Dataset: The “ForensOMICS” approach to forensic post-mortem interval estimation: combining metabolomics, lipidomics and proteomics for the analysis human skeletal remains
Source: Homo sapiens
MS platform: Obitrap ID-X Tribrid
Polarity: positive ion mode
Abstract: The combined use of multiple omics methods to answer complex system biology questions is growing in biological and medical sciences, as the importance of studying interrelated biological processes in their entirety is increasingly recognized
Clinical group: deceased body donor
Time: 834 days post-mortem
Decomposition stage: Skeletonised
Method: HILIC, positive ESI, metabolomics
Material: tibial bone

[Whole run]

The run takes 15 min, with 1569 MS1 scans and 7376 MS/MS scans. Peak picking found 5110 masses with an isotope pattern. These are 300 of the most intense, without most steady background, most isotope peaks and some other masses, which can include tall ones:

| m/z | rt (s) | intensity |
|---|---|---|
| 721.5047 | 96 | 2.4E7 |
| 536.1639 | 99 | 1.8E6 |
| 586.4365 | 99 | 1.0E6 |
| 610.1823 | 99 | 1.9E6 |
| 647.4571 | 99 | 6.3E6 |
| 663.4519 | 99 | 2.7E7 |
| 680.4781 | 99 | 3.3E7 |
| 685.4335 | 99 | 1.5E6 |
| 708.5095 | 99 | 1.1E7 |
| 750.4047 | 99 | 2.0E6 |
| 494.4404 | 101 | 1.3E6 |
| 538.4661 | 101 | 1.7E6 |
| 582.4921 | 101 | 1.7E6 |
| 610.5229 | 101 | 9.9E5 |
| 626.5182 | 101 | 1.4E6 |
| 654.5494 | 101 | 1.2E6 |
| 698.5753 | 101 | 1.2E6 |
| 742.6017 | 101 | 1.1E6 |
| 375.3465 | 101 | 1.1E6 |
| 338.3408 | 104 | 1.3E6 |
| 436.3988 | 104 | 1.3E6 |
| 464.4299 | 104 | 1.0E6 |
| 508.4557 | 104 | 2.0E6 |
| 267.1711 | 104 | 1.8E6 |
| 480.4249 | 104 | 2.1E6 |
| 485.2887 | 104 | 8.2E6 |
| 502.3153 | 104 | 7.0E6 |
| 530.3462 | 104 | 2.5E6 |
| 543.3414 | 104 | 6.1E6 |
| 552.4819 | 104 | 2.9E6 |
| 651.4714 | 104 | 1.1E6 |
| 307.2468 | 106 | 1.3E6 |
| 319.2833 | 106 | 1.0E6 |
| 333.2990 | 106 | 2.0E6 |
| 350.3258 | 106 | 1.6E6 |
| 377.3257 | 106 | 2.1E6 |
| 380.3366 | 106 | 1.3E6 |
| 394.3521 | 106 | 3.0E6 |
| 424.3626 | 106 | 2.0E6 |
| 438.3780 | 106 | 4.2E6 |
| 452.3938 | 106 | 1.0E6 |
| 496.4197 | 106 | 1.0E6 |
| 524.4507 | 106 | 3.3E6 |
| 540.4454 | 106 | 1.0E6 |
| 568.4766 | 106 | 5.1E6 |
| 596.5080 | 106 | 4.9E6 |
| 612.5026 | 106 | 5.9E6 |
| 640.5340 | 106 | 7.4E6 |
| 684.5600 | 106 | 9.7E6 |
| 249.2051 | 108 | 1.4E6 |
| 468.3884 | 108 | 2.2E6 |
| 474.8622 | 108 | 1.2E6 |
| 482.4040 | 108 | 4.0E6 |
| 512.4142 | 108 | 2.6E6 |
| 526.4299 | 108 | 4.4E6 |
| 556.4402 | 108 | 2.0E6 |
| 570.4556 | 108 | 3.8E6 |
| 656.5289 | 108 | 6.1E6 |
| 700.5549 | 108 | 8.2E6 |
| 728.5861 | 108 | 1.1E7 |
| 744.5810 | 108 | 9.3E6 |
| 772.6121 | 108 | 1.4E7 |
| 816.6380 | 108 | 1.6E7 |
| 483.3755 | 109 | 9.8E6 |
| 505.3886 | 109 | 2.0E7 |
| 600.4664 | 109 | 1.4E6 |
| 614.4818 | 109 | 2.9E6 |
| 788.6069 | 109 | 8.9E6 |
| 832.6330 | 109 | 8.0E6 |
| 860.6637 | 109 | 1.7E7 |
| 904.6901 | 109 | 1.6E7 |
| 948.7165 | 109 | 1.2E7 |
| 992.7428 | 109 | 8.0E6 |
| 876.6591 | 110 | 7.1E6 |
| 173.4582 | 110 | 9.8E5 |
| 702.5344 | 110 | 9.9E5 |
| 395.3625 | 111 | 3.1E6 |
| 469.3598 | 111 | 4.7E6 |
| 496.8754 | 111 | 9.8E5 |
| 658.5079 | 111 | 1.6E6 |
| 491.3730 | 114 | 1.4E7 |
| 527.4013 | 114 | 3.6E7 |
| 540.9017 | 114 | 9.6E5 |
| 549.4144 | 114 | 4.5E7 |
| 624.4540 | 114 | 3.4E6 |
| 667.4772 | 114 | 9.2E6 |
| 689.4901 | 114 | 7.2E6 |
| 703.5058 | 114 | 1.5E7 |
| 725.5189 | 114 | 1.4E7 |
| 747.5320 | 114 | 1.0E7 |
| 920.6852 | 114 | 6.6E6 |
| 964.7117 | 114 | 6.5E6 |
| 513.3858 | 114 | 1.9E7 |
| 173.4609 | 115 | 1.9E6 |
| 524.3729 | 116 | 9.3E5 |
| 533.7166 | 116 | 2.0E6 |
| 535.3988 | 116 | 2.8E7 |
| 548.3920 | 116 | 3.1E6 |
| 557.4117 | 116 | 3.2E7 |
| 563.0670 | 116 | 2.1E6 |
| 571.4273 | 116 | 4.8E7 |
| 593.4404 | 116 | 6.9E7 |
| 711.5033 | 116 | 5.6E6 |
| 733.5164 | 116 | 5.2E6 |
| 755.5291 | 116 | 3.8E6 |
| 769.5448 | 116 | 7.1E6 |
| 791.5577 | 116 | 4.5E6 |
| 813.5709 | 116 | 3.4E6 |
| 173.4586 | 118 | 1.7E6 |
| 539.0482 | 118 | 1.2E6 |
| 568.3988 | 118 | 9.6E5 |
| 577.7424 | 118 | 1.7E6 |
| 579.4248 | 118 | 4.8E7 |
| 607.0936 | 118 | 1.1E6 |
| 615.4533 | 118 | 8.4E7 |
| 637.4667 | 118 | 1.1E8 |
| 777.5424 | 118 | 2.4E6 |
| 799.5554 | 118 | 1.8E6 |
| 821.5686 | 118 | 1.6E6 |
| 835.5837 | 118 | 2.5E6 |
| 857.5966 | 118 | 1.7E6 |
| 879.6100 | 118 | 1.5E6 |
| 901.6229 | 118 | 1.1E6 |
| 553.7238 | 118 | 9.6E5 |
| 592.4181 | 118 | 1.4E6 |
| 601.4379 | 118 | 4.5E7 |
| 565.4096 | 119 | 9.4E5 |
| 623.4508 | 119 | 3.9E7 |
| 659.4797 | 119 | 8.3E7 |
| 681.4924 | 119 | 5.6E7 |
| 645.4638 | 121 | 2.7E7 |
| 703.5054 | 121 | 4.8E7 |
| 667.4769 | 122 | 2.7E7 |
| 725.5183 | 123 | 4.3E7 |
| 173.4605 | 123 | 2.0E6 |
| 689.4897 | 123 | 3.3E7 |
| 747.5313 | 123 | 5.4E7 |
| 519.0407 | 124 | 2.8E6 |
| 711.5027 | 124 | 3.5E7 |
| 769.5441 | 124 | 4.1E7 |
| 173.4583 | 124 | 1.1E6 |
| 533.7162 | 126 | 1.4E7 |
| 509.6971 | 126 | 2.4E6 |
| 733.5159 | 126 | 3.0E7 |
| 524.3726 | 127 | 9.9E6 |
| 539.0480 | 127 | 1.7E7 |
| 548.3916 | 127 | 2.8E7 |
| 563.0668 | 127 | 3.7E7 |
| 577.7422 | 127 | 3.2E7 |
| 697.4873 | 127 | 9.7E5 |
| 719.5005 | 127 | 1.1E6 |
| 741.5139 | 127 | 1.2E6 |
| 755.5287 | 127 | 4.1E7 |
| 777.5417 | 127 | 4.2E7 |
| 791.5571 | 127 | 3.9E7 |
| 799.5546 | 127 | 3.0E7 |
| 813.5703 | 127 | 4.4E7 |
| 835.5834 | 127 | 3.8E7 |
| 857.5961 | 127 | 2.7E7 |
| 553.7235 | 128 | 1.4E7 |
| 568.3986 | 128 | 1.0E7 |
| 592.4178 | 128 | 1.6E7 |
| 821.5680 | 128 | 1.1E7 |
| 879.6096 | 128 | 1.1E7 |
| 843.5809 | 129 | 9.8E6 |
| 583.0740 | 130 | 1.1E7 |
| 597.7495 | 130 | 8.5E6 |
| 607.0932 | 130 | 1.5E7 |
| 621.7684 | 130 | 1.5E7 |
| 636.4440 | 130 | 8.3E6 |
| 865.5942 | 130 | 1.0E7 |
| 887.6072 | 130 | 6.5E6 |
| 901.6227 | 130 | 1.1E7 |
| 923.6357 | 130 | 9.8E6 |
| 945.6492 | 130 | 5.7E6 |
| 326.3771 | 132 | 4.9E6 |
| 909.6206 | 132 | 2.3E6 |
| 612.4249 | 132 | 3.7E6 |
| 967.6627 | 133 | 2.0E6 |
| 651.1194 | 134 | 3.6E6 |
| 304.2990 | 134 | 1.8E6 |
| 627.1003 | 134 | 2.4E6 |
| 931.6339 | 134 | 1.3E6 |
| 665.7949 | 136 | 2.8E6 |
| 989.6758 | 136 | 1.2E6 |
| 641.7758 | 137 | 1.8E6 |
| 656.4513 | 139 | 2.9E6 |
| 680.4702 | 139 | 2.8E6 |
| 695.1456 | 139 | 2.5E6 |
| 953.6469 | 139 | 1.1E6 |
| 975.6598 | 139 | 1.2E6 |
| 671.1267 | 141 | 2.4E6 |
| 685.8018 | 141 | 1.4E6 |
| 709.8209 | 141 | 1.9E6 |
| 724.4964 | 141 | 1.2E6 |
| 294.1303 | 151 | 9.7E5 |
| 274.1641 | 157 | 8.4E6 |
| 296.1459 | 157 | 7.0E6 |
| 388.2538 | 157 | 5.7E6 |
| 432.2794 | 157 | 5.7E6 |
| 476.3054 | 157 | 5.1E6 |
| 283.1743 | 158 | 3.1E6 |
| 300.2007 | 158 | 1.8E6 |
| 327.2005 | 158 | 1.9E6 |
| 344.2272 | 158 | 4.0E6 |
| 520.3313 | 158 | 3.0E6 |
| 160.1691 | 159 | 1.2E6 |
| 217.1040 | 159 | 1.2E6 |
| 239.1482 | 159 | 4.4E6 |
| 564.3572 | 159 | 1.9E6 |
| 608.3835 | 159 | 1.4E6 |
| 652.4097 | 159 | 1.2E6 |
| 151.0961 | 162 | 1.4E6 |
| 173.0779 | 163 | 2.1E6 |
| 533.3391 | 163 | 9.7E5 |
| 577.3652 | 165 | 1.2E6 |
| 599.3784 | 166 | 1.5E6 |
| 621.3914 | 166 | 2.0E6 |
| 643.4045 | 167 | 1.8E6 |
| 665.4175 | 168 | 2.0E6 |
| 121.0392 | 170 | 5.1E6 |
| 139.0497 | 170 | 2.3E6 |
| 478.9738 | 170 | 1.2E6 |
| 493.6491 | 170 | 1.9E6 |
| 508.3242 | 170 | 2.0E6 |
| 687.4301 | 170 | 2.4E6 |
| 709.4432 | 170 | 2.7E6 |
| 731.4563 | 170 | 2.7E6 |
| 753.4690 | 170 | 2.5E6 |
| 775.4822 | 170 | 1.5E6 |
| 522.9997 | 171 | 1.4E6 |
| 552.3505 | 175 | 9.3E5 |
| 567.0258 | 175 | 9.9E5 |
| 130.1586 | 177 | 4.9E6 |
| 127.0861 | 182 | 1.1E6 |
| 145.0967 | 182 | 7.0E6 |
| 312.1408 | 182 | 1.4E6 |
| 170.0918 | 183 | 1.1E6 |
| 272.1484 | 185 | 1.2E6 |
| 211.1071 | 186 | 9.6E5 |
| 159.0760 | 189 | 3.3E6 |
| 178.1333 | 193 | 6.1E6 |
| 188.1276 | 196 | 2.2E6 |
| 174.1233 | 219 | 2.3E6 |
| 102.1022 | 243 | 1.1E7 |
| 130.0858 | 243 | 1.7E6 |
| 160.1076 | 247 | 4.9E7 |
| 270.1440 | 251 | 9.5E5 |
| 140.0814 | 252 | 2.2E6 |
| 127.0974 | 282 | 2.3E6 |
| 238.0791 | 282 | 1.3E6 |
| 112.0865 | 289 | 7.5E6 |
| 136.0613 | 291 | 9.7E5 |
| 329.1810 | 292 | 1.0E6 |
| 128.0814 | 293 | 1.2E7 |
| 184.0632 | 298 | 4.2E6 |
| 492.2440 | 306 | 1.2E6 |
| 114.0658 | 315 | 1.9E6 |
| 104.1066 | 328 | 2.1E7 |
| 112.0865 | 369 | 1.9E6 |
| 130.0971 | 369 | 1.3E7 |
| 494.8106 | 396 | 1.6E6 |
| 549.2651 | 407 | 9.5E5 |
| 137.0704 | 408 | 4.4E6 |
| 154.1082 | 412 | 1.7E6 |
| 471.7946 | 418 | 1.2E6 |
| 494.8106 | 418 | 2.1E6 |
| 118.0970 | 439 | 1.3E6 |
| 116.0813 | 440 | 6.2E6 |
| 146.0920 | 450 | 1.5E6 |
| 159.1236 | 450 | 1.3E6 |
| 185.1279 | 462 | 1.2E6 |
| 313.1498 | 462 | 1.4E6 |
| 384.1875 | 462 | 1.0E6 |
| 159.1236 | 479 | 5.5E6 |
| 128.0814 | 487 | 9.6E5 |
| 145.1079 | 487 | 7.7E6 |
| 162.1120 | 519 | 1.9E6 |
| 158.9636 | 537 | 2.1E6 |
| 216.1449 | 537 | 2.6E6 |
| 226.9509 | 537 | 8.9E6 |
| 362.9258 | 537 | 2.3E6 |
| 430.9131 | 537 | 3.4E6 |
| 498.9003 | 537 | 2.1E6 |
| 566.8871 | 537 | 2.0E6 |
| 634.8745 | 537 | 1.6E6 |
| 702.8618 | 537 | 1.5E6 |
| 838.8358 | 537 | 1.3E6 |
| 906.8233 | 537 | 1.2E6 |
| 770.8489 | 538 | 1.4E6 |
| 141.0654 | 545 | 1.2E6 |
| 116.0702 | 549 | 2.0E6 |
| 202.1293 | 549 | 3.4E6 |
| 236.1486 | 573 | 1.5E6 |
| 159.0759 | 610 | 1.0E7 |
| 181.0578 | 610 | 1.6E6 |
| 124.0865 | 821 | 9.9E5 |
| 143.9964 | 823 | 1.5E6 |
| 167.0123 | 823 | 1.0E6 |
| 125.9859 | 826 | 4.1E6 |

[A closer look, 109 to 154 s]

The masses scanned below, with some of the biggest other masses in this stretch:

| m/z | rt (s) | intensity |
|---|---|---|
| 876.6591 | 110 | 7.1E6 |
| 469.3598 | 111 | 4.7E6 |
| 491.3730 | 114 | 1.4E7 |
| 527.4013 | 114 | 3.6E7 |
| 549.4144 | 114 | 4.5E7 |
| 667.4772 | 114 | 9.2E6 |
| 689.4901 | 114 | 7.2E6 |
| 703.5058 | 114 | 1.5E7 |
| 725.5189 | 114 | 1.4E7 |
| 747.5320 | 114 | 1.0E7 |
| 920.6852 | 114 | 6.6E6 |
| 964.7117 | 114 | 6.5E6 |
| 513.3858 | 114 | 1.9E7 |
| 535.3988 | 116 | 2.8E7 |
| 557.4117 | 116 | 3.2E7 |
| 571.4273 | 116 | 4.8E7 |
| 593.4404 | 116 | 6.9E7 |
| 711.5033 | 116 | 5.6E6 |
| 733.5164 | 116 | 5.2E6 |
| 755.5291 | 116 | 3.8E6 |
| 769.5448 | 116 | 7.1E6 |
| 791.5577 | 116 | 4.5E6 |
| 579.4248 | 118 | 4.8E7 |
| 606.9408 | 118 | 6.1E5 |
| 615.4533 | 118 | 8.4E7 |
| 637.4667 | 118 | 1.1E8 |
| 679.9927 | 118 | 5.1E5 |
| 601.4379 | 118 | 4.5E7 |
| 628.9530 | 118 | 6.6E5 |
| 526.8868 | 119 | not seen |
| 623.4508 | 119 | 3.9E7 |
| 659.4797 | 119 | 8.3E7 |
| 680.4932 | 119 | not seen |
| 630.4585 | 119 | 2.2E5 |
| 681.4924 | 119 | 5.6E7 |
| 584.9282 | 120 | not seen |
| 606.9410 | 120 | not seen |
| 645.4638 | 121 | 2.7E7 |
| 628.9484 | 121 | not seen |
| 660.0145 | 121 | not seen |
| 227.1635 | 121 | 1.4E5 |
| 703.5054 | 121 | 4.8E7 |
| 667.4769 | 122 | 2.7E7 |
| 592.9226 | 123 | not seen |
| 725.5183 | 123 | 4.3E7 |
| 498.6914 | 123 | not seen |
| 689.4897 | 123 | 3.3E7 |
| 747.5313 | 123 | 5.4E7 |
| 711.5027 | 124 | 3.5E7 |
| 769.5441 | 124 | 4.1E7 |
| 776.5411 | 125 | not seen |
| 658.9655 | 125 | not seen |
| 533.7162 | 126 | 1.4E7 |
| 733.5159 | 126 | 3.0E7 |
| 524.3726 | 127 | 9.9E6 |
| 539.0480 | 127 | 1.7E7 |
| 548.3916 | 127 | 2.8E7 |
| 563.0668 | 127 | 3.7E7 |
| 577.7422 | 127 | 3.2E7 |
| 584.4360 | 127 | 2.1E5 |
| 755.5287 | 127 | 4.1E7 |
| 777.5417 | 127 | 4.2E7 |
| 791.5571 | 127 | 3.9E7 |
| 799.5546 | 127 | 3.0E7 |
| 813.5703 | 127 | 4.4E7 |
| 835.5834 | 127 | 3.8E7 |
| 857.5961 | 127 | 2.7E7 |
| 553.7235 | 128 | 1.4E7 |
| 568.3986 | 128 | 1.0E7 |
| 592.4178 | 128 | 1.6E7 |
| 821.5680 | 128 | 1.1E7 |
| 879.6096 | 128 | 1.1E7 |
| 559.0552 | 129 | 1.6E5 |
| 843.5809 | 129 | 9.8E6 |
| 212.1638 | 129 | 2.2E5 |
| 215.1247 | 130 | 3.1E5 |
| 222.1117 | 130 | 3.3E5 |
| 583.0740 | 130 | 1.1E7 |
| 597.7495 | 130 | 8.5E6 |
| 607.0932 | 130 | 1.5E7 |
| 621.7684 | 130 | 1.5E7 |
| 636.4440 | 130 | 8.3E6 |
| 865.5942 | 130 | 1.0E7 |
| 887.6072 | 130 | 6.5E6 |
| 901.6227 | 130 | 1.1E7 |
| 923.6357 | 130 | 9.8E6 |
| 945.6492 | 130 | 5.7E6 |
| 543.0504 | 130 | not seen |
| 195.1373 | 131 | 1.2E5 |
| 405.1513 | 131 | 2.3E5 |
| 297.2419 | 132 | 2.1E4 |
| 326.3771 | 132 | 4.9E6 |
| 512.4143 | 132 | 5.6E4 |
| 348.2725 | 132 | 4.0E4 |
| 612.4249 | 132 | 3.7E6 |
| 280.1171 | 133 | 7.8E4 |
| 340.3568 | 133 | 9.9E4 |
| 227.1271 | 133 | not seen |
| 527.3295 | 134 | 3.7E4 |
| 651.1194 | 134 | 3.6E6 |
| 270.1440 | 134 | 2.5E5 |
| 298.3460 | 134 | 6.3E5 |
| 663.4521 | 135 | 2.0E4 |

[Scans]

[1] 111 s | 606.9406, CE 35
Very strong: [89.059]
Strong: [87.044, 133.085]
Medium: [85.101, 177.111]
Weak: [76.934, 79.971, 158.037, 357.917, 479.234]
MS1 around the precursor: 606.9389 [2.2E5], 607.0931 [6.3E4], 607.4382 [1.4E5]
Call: No confident formula. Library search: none.

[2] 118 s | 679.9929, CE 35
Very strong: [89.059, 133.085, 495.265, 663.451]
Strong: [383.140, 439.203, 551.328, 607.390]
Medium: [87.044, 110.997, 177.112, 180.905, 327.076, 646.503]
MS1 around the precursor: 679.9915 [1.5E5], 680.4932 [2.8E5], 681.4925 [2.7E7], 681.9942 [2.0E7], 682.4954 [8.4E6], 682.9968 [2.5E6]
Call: No confident formula. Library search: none. The spectrum may be mixed.

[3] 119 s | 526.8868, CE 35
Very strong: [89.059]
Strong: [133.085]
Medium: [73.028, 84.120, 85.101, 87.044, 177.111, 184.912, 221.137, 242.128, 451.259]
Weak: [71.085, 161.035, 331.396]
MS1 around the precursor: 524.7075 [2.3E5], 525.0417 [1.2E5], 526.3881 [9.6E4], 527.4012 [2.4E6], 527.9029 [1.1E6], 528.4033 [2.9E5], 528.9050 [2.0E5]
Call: No confident formula. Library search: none.

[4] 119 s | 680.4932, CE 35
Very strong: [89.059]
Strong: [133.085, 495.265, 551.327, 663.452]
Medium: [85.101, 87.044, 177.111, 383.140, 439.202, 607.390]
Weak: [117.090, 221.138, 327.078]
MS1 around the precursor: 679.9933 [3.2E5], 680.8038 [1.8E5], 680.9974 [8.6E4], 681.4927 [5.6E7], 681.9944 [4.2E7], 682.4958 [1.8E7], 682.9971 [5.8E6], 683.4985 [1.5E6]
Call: Ranked ion formulas (unconfirmed): C35H70NO11+ 0.27. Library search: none.

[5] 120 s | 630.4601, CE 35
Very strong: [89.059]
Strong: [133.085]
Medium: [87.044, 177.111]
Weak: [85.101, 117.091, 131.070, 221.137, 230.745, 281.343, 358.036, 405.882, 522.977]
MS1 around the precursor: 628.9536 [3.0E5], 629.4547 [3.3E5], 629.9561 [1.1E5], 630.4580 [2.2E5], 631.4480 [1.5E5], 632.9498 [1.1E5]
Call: No confident formula. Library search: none.

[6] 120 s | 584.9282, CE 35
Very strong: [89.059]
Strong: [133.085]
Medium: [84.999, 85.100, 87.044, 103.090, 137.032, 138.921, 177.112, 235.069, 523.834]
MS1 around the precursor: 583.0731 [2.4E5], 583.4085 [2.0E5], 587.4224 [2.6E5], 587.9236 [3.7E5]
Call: Reads as multiply charged ion. Another ion of the same compound would help confirm this.

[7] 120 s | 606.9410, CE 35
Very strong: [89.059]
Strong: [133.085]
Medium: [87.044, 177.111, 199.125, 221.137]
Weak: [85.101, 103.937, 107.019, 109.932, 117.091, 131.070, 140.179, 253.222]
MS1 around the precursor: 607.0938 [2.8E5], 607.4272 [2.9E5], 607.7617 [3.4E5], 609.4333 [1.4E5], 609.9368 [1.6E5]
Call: No confident formula. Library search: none.

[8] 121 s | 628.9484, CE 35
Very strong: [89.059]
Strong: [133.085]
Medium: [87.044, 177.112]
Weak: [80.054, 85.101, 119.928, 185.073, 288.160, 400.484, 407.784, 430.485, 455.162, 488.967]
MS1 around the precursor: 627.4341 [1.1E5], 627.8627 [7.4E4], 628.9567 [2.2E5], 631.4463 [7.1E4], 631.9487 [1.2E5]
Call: No confident formula. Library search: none.

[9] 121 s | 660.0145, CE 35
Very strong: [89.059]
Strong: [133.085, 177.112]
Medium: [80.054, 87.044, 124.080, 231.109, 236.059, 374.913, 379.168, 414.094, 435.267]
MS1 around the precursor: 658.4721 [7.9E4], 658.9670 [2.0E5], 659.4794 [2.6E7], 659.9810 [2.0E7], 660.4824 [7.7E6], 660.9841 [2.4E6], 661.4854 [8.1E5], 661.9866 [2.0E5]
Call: No confident formula. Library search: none.

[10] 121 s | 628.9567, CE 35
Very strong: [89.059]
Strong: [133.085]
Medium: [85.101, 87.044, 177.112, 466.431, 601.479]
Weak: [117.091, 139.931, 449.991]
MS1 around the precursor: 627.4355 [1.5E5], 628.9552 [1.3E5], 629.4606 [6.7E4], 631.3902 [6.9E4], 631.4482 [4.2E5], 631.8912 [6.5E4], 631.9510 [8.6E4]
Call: No confident formula. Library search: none.

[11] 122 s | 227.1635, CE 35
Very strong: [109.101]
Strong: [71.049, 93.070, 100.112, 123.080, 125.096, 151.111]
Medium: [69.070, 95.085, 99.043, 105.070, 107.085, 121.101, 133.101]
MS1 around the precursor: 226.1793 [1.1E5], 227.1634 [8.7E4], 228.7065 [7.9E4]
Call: Ion C13H23O3+, likely [M+H]+ of C13H22O3; structure open.
Assigned peaks:
- m/z 151.111 C10H15O+ loss of C3H8O2
- m/z 133.101 C10H13+
- m/z 125.096 C8H13O+
- m/z 123.080 C8H11O+
- m/z 121.101 C9H13+
- m/z 109.101 C8H13+
- m/z 107.085 C8H11+
- m/z 105.070 C8H9+
- m/z 99.043 C5H7O2+
- m/z 95.085 C7H11+
- m/z 93.070 C7H9+
- m/z 71.049 C4H7O+
- m/z 69.070 C5H9+
Chance of each structure for C13H22O3 [M+H]+:
- 6,6-dimethyl-2,5,10-undecanetrione, CC(=O)CCCC(C)(C)C(=O)CCC(C)=O, p=0.17
- 4,5-Dihydroblumenol A, CC(O)C=CC1(O)C(C)CC(=O)CC1(C)C, p=0.07
- CC1=CC(=O)CC(C)(C)C1CCC(O)CO, p=0.04
- something else, p=0.72

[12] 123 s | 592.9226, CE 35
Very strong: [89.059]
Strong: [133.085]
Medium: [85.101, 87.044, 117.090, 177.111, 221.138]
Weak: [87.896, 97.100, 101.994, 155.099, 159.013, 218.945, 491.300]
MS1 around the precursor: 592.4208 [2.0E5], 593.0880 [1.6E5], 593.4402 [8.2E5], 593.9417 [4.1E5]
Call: No confident formula. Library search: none.

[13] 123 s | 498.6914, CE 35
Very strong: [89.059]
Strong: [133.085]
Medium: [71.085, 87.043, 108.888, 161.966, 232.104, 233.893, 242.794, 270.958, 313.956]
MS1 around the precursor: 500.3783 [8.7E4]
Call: No confident formula. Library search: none.

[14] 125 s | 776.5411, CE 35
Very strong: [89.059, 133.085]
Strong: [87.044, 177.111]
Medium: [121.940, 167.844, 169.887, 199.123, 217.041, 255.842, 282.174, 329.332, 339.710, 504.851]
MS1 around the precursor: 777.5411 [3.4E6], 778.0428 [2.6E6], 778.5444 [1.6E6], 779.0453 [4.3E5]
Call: No confident formula. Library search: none.

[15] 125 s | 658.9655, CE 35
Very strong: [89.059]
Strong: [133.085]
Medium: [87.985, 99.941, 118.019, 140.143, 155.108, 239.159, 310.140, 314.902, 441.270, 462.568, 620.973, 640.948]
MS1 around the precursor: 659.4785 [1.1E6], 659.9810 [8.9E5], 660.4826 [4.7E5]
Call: No confident formula. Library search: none.

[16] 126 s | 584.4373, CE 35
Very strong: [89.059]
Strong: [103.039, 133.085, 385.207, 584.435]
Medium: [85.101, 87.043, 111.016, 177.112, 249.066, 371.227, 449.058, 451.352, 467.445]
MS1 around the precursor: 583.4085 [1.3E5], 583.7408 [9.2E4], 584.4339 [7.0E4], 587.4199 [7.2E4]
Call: Ion C29H62NO10+, likely [M+NH4]+ of C29H58O10; structure open. A better scan would help confirm this.
Assigned peaks:
- m/z 584.435 C29H62NO10+ precursor
- m/z 177.112 C8H17O4+
- m/z 133.085 C6H13O3+
- m/z 103.039 C4H7O3+
- m/z 89.059 C4H9O2+
- m/z 87.043 C4H7O2+
- m/z 85.101 C6H13+
Chance of each structure for C29H58O10 [M+NH4]+:
- CCCCCCCCCCCCCOCCOCCOCCOCCOCCOCCOCCOCC(=O)O, p=0.31
- something else, p=0.69

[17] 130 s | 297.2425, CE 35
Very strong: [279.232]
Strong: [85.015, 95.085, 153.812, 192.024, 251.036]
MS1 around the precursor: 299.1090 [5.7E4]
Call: Tentative composition C18H33O3+. Much of the strong signal is not assigned to this ion.

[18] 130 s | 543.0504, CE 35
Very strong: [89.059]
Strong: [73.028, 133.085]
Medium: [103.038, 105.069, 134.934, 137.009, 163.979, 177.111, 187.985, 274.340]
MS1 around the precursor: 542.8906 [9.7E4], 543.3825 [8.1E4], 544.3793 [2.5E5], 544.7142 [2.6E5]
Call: No confident formula. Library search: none.

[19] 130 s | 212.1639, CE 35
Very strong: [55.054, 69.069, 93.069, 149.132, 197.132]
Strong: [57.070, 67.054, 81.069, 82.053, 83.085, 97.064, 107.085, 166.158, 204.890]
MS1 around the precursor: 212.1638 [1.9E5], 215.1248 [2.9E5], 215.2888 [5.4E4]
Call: Ion formula C12H22NO2+; adduct and structure open.
Assigned peaks:
- m/z 166.158 C11H20N+ loss of CH2O2
- m/z 149.132 C11H17+ loss of CH5NO2
- m/z 107.085 C8H11+
- m/z 97.064 C6H9O+
- m/z 93.069 C7H9+
- m/z 83.085 C6H11+
- m/z 81.069 C6H9+
- m/z 69.069 C5H9+
- m/z 67.054 C5H7+
- m/z 57.070 C4H9+
- m/z 55.054 C4H7+

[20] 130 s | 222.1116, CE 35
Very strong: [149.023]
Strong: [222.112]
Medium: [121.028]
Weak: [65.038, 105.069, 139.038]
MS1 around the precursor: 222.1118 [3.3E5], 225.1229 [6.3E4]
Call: Ion formula C12H16NO3+; adduct and structure open.
Assigned peaks:
- m/z 222.112 C12H16NO3+ precursor
- m/z 149.023 C8H5O3+ loss of C4H11N
- m/z 139.038 C7H7O3+ loss of C5H9N
- m/z 121.028 C7H5O2+
- m/z 65.038 C5H5+

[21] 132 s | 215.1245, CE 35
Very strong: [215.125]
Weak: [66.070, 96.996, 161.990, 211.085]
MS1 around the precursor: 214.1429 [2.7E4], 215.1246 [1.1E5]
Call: Ion formula C9H20NaO4+; adduct and structure open. Another ion of the same compound would help confirm this.

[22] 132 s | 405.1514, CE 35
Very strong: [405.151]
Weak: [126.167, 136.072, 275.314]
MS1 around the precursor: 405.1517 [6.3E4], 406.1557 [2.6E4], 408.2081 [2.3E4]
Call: Tentative composition C16H30KO9+. Another ion of the same compound would help confirm this.

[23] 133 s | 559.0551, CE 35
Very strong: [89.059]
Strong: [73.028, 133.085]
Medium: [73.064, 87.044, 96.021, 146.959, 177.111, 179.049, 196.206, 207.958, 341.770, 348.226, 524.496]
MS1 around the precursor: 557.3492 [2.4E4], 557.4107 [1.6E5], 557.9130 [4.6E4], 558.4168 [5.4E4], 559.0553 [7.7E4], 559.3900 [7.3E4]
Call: No confident formula. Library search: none. The spectrum may be mixed.

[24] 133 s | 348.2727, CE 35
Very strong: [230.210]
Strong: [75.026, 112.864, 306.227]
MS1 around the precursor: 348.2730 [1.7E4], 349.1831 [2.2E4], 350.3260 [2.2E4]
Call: Tentative composition C18H38NO5+. A better scan would help confirm this.

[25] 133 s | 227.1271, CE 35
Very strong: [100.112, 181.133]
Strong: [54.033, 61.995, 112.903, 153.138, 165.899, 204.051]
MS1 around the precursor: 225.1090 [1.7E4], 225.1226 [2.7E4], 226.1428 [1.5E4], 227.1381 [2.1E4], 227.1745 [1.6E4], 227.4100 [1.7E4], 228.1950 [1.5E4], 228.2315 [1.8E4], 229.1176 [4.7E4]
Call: Ion formula C12H19O4+; adduct and structure open. A better scan would help confirm this. Much of the strong signal is not assigned to this ion.

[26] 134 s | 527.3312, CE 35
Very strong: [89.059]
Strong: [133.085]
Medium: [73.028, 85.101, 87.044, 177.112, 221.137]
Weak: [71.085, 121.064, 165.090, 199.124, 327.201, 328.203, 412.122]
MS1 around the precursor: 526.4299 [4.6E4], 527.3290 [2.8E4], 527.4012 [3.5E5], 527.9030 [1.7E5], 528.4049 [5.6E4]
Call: Ranked ion formulas (unconfirmed): C27H47N2O8+ 0.43. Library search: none. The spectrum may be mixed.

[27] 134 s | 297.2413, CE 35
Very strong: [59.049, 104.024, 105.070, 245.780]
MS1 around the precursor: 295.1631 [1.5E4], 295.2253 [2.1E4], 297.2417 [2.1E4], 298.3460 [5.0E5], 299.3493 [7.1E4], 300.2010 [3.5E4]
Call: Tentative composition C18H33O3+. Much of the strong signal is not assigned to this ion.

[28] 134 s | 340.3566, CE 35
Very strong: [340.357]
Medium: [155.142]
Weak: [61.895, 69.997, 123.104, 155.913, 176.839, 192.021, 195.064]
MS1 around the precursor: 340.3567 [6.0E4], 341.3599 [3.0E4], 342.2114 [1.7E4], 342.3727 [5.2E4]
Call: Ion formula C22H46NO+; adduct and structure open. A better scan would help confirm this.

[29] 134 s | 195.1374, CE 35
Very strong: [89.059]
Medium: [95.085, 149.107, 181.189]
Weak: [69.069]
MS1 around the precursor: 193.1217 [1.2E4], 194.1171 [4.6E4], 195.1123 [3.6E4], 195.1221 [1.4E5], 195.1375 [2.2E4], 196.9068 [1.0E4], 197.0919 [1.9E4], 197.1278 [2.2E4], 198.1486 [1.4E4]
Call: Ion C12H19O2+, likely [M+H]+ of C12H18O2; structure open. The spectrum may be mixed.
Assigned peaks:
- m/z 95.085 C7H11+
- m/z 69.069 C5H9+
Chance of each structure for C12H18O2 [M+H]+:
- CC1C=CC(C2C=CC(C)OC2)CO1, p=0.08
- 5-phenylmethoxypentan-1-ol, OCCCCCOCc1ccccc1, p=0.07
- CC12CCC3C(C1)C1OC1CC3(C)O2 (in silico), p=0.04
- something else, p=0.81

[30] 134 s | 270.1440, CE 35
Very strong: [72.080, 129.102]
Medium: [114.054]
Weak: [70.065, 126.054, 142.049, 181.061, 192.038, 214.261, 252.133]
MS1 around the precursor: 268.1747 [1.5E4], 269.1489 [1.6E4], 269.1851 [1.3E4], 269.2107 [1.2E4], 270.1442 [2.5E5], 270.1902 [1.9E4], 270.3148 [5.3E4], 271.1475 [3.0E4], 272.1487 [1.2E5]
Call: Ion C12H20N3O4+, likely [M+H]+ of C12H19N3O4; structure open.
Assigned peaks:
- m/z 252.133 C12H18N3O3+ loss of H2O
- m/z 142.049 C6H8NO3+
- m/z 129.102 C6H13N2O+
- m/z 114.054 C5H8NO2+
- m/z 72.080 C4H10N+
- m/z 70.065 C4H8N+

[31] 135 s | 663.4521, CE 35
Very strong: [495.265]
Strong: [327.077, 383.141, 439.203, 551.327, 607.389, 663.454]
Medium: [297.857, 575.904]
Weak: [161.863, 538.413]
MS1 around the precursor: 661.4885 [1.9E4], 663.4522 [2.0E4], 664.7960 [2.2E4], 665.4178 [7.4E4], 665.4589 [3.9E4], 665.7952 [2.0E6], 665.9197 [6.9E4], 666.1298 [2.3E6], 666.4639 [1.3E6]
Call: Level 3: C42H63O4P | [M+H]+ | Tris(2,4-di-tert-butylphenyl)phosphate or isomer | CC(C)(C)c1ccc(OP(=O)(Oc2ccc(C(C)(C)C)cc2C(C)(C)C)Oc2ccc(C(C)(C)C)cc2C(C)(C)C)c(C(C)(C)C)c1. (Organic acids and derivatives > Organic phosphoric acids and derivatives).
Assigned peaks:
- m/z 663.454 C42H64O4P+ precursor
- m/z 607.389 C38H56O4P+ loss of C4H8
- m/z 551.327 C34H48O4P+
- m/z 495.265 C30H40O4P+
- m/z 439.203 C26H32O4P+

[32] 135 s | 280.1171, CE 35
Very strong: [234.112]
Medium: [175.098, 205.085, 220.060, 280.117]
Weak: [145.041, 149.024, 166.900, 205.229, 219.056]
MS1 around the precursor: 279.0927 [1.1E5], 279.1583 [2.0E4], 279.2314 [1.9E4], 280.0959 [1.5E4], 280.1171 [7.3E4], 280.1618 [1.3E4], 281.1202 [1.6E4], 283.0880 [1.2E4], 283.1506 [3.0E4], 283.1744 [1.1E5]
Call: Ion C14H18NO5+, likely [M+H]+ of C14H17NO5; structure open.
Assigned peaks:
- m/z 280.117 C14H18NO5+ precursor
- m/z 234.112 C13H16NO3+ loss of CH2O2
- m/z 220.060 C11H10NO4+ loss of C3H8O
- m/z 205.085 C12H13O3+ loss of C2H5NO2
- m/z 175.098 C11H13NO+•
Chance of each structure for C14H17NO5 [M+H]+:
- COc1cc2c(cc1OC)CC(=O)N(CC(=O)O)CC2 (in silico), p=0.10
- COc1cc2c(cc1OC)C1(O)COCC(=O)N1CC2, p=0.04
- something else, p=0.86

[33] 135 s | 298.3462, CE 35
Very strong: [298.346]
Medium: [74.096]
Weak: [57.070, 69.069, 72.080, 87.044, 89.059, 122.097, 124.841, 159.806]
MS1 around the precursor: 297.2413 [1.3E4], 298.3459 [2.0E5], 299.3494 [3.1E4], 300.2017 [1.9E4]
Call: Ion formula C20H44N+; adduct and structure open. Class: Organonitrogen compounds.
Assigned peaks:
- m/z 298.346 C20H44N+ precursor
- m/z 74.096 C4H12N+
- m/z 72.080 C4H10N+
- m/z 69.069 C5H9+
- m/z 57.070 C4H9+

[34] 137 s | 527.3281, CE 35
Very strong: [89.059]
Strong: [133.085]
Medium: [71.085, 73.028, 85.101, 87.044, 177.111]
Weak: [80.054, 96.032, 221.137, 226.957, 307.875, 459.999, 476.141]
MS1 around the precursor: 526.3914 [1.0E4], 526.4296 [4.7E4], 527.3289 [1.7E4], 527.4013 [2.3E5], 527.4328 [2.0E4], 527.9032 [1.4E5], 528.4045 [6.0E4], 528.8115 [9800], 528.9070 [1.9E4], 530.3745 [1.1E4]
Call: No confident formula. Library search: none. The spectrum may be mixed.

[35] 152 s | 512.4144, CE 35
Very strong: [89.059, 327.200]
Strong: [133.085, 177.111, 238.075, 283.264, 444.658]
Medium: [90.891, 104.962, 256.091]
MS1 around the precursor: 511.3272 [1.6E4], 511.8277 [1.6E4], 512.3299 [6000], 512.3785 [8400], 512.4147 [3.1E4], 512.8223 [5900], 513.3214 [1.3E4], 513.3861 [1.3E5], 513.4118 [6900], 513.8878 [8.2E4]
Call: Ion C26H58NO8+, likely [M+NH4]+ of C26H54O8; structure open. Class: Organooxygen compounds.
Assigned peaks:
- m/z 327.200 C14H31O8+
- m/z 177.111 C8H17O4+
- m/z 133.085 C6H13O3+
- m/z 89.059 C4H9O2+

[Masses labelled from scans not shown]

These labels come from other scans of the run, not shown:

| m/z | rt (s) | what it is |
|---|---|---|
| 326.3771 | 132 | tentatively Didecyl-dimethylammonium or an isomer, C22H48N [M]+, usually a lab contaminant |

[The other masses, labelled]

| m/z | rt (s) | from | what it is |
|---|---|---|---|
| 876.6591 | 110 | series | likely a PEG-type polymer or detergent, one of a series with steps of C2H4O |
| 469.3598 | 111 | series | likely a PEG-type polymer or detergent, one of a series with steps of C2H4O |
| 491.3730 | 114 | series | likely a PEG-type polymer or detergent, one of a series with steps of C2H4O |
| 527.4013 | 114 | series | likely a PEG-type polymer or detergent, one of a series with steps of C2H4O |
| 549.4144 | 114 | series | likely a PEG-type polymer or detergent, one of a series with steps of C2H4O |
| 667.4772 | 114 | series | likely a PEG-type polymer or detergent, one of a series with steps of C2H4O |
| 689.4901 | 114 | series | likely a PEG-type polymer or detergent, one of a series with steps of C2H4O |
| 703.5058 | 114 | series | likely a PEG-type polymer or detergent, one of a series with steps of C2H4O |
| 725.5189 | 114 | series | likely a PEG-type polymer or detergent, one of a series with steps of C2H4O |
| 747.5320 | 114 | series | likely a PEG-type polymer or detergent, one of a series with steps of C2H4O |
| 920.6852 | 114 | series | likely a PEG-type polymer or detergent, one of a series with steps of C2H4O |
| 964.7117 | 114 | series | likely a PEG-type polymer or detergent, one of a series with steps of C2H4O |
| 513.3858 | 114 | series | likely a PEG-type polymer or detergent, one of a series with steps of C2H4O |
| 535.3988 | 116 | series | likely a PEG-type polymer or detergent, one of a series with steps of C2H4O |
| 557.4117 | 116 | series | likely a PEG-type polymer or detergent, one of a series with steps of C2H4O |
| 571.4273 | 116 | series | likely a PEG-type polymer or detergent, one of a series with steps of C2H4O |
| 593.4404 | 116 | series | likely a PEG-type polymer or detergent, one of a series with steps of C2H4O |
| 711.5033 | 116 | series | likely a PEG-type polymer or detergent, one of a series with steps of C2H4O |
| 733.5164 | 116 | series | likely a PEG-type polymer or detergent, one of a series with steps of C2H4O |
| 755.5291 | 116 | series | likely a PEG-type polymer or detergent, one of a series with steps of C2H4O |
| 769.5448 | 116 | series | likely a PEG-type polymer or detergent, one of a series with steps of C2H4O |
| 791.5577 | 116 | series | likely a PEG-type polymer or detergent, one of a series with steps of C2H4O |
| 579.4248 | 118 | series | likely a PEG-type polymer or detergent, one of a series with steps of C2H4O |
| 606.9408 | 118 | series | likely a PEG-type polymer or detergent, one of a series with steps of C2H4O |
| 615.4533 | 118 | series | likely a PEG-type polymer or detergent, one of a series with steps of C2H4O |
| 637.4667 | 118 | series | likely a PEG-type polymer or detergent, one of a series with steps of C2H4O |
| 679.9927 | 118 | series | likely a PEG-type polymer or detergent, one of a series with steps of C2H4O |
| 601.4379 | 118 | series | likely a PEG-type polymer or detergent, one of a series with steps of C2H4O |
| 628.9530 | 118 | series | likely a PEG-type polymer or detergent, one of a series with steps of C2H4O |
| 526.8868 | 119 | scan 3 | no label |
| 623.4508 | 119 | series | likely a PEG-type polymer or detergent, one of a series with steps of C2H4O |
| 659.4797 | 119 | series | likely a PEG-type polymer or detergent, one of a series with steps of C2H4O |
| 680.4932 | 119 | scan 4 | no label |
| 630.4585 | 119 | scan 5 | no label |
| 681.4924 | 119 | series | likely a PEG-type polymer or detergent, one of a series with steps of C2H4O |
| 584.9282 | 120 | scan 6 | probably a multiply charged ion (not in the survey scan, so doubtful) |
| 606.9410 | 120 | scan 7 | no label |
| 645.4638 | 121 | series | likely a PEG-type polymer or detergent, one of a series with steps of C2H4O |
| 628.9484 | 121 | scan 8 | no label |
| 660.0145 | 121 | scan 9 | no label |
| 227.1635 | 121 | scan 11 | probably C13H22O3 [M+H]+ |
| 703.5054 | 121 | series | likely a PEG-type polymer or detergent, one of a series with steps of C2H4O |
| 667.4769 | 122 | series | likely a PEG-type polymer or detergent, one of a series with steps of C2H4O |
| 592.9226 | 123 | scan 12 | no label |
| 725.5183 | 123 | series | likely a PEG-type polymer or detergent, one of a series with steps of C2H4O |
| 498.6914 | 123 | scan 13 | no label |
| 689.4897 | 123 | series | likely a PEG-type polymer or detergent, one of a series with steps of C2H4O |
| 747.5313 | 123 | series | likely a PEG-type polymer or detergent, one of a series with steps of C2H4O |
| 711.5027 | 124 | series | likely a PEG-type polymer or detergent, one of a series with steps of C2H4O |
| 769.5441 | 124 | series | likely a PEG-type polymer or detergent, one of a series with steps of C2H4O |
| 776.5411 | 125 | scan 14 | no label |
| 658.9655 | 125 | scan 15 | no label |
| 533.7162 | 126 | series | likely a PEG-type polymer or detergent, one of a series with steps of C2H4O |
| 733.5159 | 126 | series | likely a PEG-type polymer or detergent, one of a series with steps of C2H4O |
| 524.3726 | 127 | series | likely a PEG-type polymer or detergent, one of a series with steps of C2H4O |
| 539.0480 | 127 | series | likely a PEG-type polymer or detergent, one of a series with steps of C2H4O |
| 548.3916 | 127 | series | likely a PEG-type polymer or detergent, one of a series with steps of C2H4O |
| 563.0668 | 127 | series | likely a PEG-type polymer or detergent, one of a series with steps of C2H4O |
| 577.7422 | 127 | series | likely a PEG-type polymer or detergent, one of a series with steps of C2H4O |
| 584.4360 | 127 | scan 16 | probably C29H58O10 [M+NH4]+, in a PEG-type series, so probably a contaminant |
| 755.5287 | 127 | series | likely a PEG-type polymer or detergent, one of a series with steps of C2H4O |
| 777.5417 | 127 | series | likely a PEG-type polymer or detergent, one of a series with steps of C2H4O |
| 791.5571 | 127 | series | likely a PEG-type polymer or detergent, one of a series with steps of C2H4O |
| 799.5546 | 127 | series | likely a PEG-type polymer or detergent, one of a series with steps of C2H4O |
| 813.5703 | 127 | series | likely a PEG-type polymer or detergent, one of a series with steps of C2H4O |
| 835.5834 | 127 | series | likely a PEG-type polymer or detergent, one of a series with steps of C2H4O |
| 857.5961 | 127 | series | likely a PEG-type polymer or detergent, one of a series with steps of C2H4O |
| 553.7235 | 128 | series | likely a PEG-type polymer or detergent, one of a series with steps of C2H4O |
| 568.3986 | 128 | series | likely a PEG-type polymer or detergent, one of a series with steps of C2H4O |
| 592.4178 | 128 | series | likely a PEG-type polymer or detergent, one of a series with steps of C2H4O |
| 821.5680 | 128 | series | likely a PEG-type polymer or detergent, one of a series with steps of C2H4O |
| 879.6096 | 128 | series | likely a PEG-type polymer or detergent, one of a series with steps of C2H4O |
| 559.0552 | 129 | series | likely a PEG-type polymer or detergent, one of a series with steps of C2H4O |
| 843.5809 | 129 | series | likely a PEG-type polymer or detergent, one of a series with steps of C2H4O |
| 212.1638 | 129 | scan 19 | C12H22NO2+ |
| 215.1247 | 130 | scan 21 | probably C9H20NaO4+ |
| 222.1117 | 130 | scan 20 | C12H16NO3+ |
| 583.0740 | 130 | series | likely a PEG-type polymer or detergent, one of a series with steps of C2H4O |
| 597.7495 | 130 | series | likely a PEG-type polymer or detergent, one of a series with steps of C2H4O |
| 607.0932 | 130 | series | likely a PEG-type polymer or detergent, one of a series with steps of C2H4O |
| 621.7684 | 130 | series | likely a PEG-type polymer or detergent, one of a series with steps of C2H4O |
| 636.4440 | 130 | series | likely a PEG-type polymer or detergent, one of a series with steps of C2H4O |
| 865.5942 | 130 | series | likely a PEG-type polymer or detergent, one of a series with steps of C2H4O |
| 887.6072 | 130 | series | likely a PEG-type polymer or detergent, one of a series with steps of C2H4O |
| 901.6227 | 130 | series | likely a PEG-type polymer or detergent, one of a series with steps of C2H4O |
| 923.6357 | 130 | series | likely a PEG-type polymer or detergent, one of a series with steps of C2H4O |
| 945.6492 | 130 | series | likely a PEG-type polymer or detergent, one of a series with steps of C2H4O |
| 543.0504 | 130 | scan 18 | no label |
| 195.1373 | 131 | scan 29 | probably C12H18O2 [M+H]+ (the spectrum may be mixed) |
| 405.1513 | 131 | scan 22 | tentatively C16H30KO9+ |
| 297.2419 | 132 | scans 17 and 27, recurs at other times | tentatively C18H33O3+ (the spectrum may be mixed) (perhaps background, or a peak's tail) |
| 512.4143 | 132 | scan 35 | probably C26H54O8 [M+NH4]+ |
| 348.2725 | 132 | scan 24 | tentatively C18H38NO5+ |
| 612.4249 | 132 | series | likely a PEG-type polymer or detergent, one of a series with steps of C2H4O |
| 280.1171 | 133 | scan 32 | probably C14H17NO5 [M+H]+ |
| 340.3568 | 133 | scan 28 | probably C22H46NO+ |
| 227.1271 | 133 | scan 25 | probably C12H19O4+ (the spectrum may be mixed) (not in the survey scan, so doubtful) |
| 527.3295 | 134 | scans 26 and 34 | no label |
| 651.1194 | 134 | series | likely a PEG-type polymer or detergent, one of a series with steps of C2H4O |
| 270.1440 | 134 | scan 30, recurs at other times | probably C12H19N3O4 [M+H]+ (perhaps background, or a peak's tail) |
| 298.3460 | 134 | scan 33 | C20H44N+ |
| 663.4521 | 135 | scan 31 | tentatively Tris(2,4-di-tert-butylphenyl)phosphate or an isomer, C42H63O4P [M+H]+, usually a lab contaminant |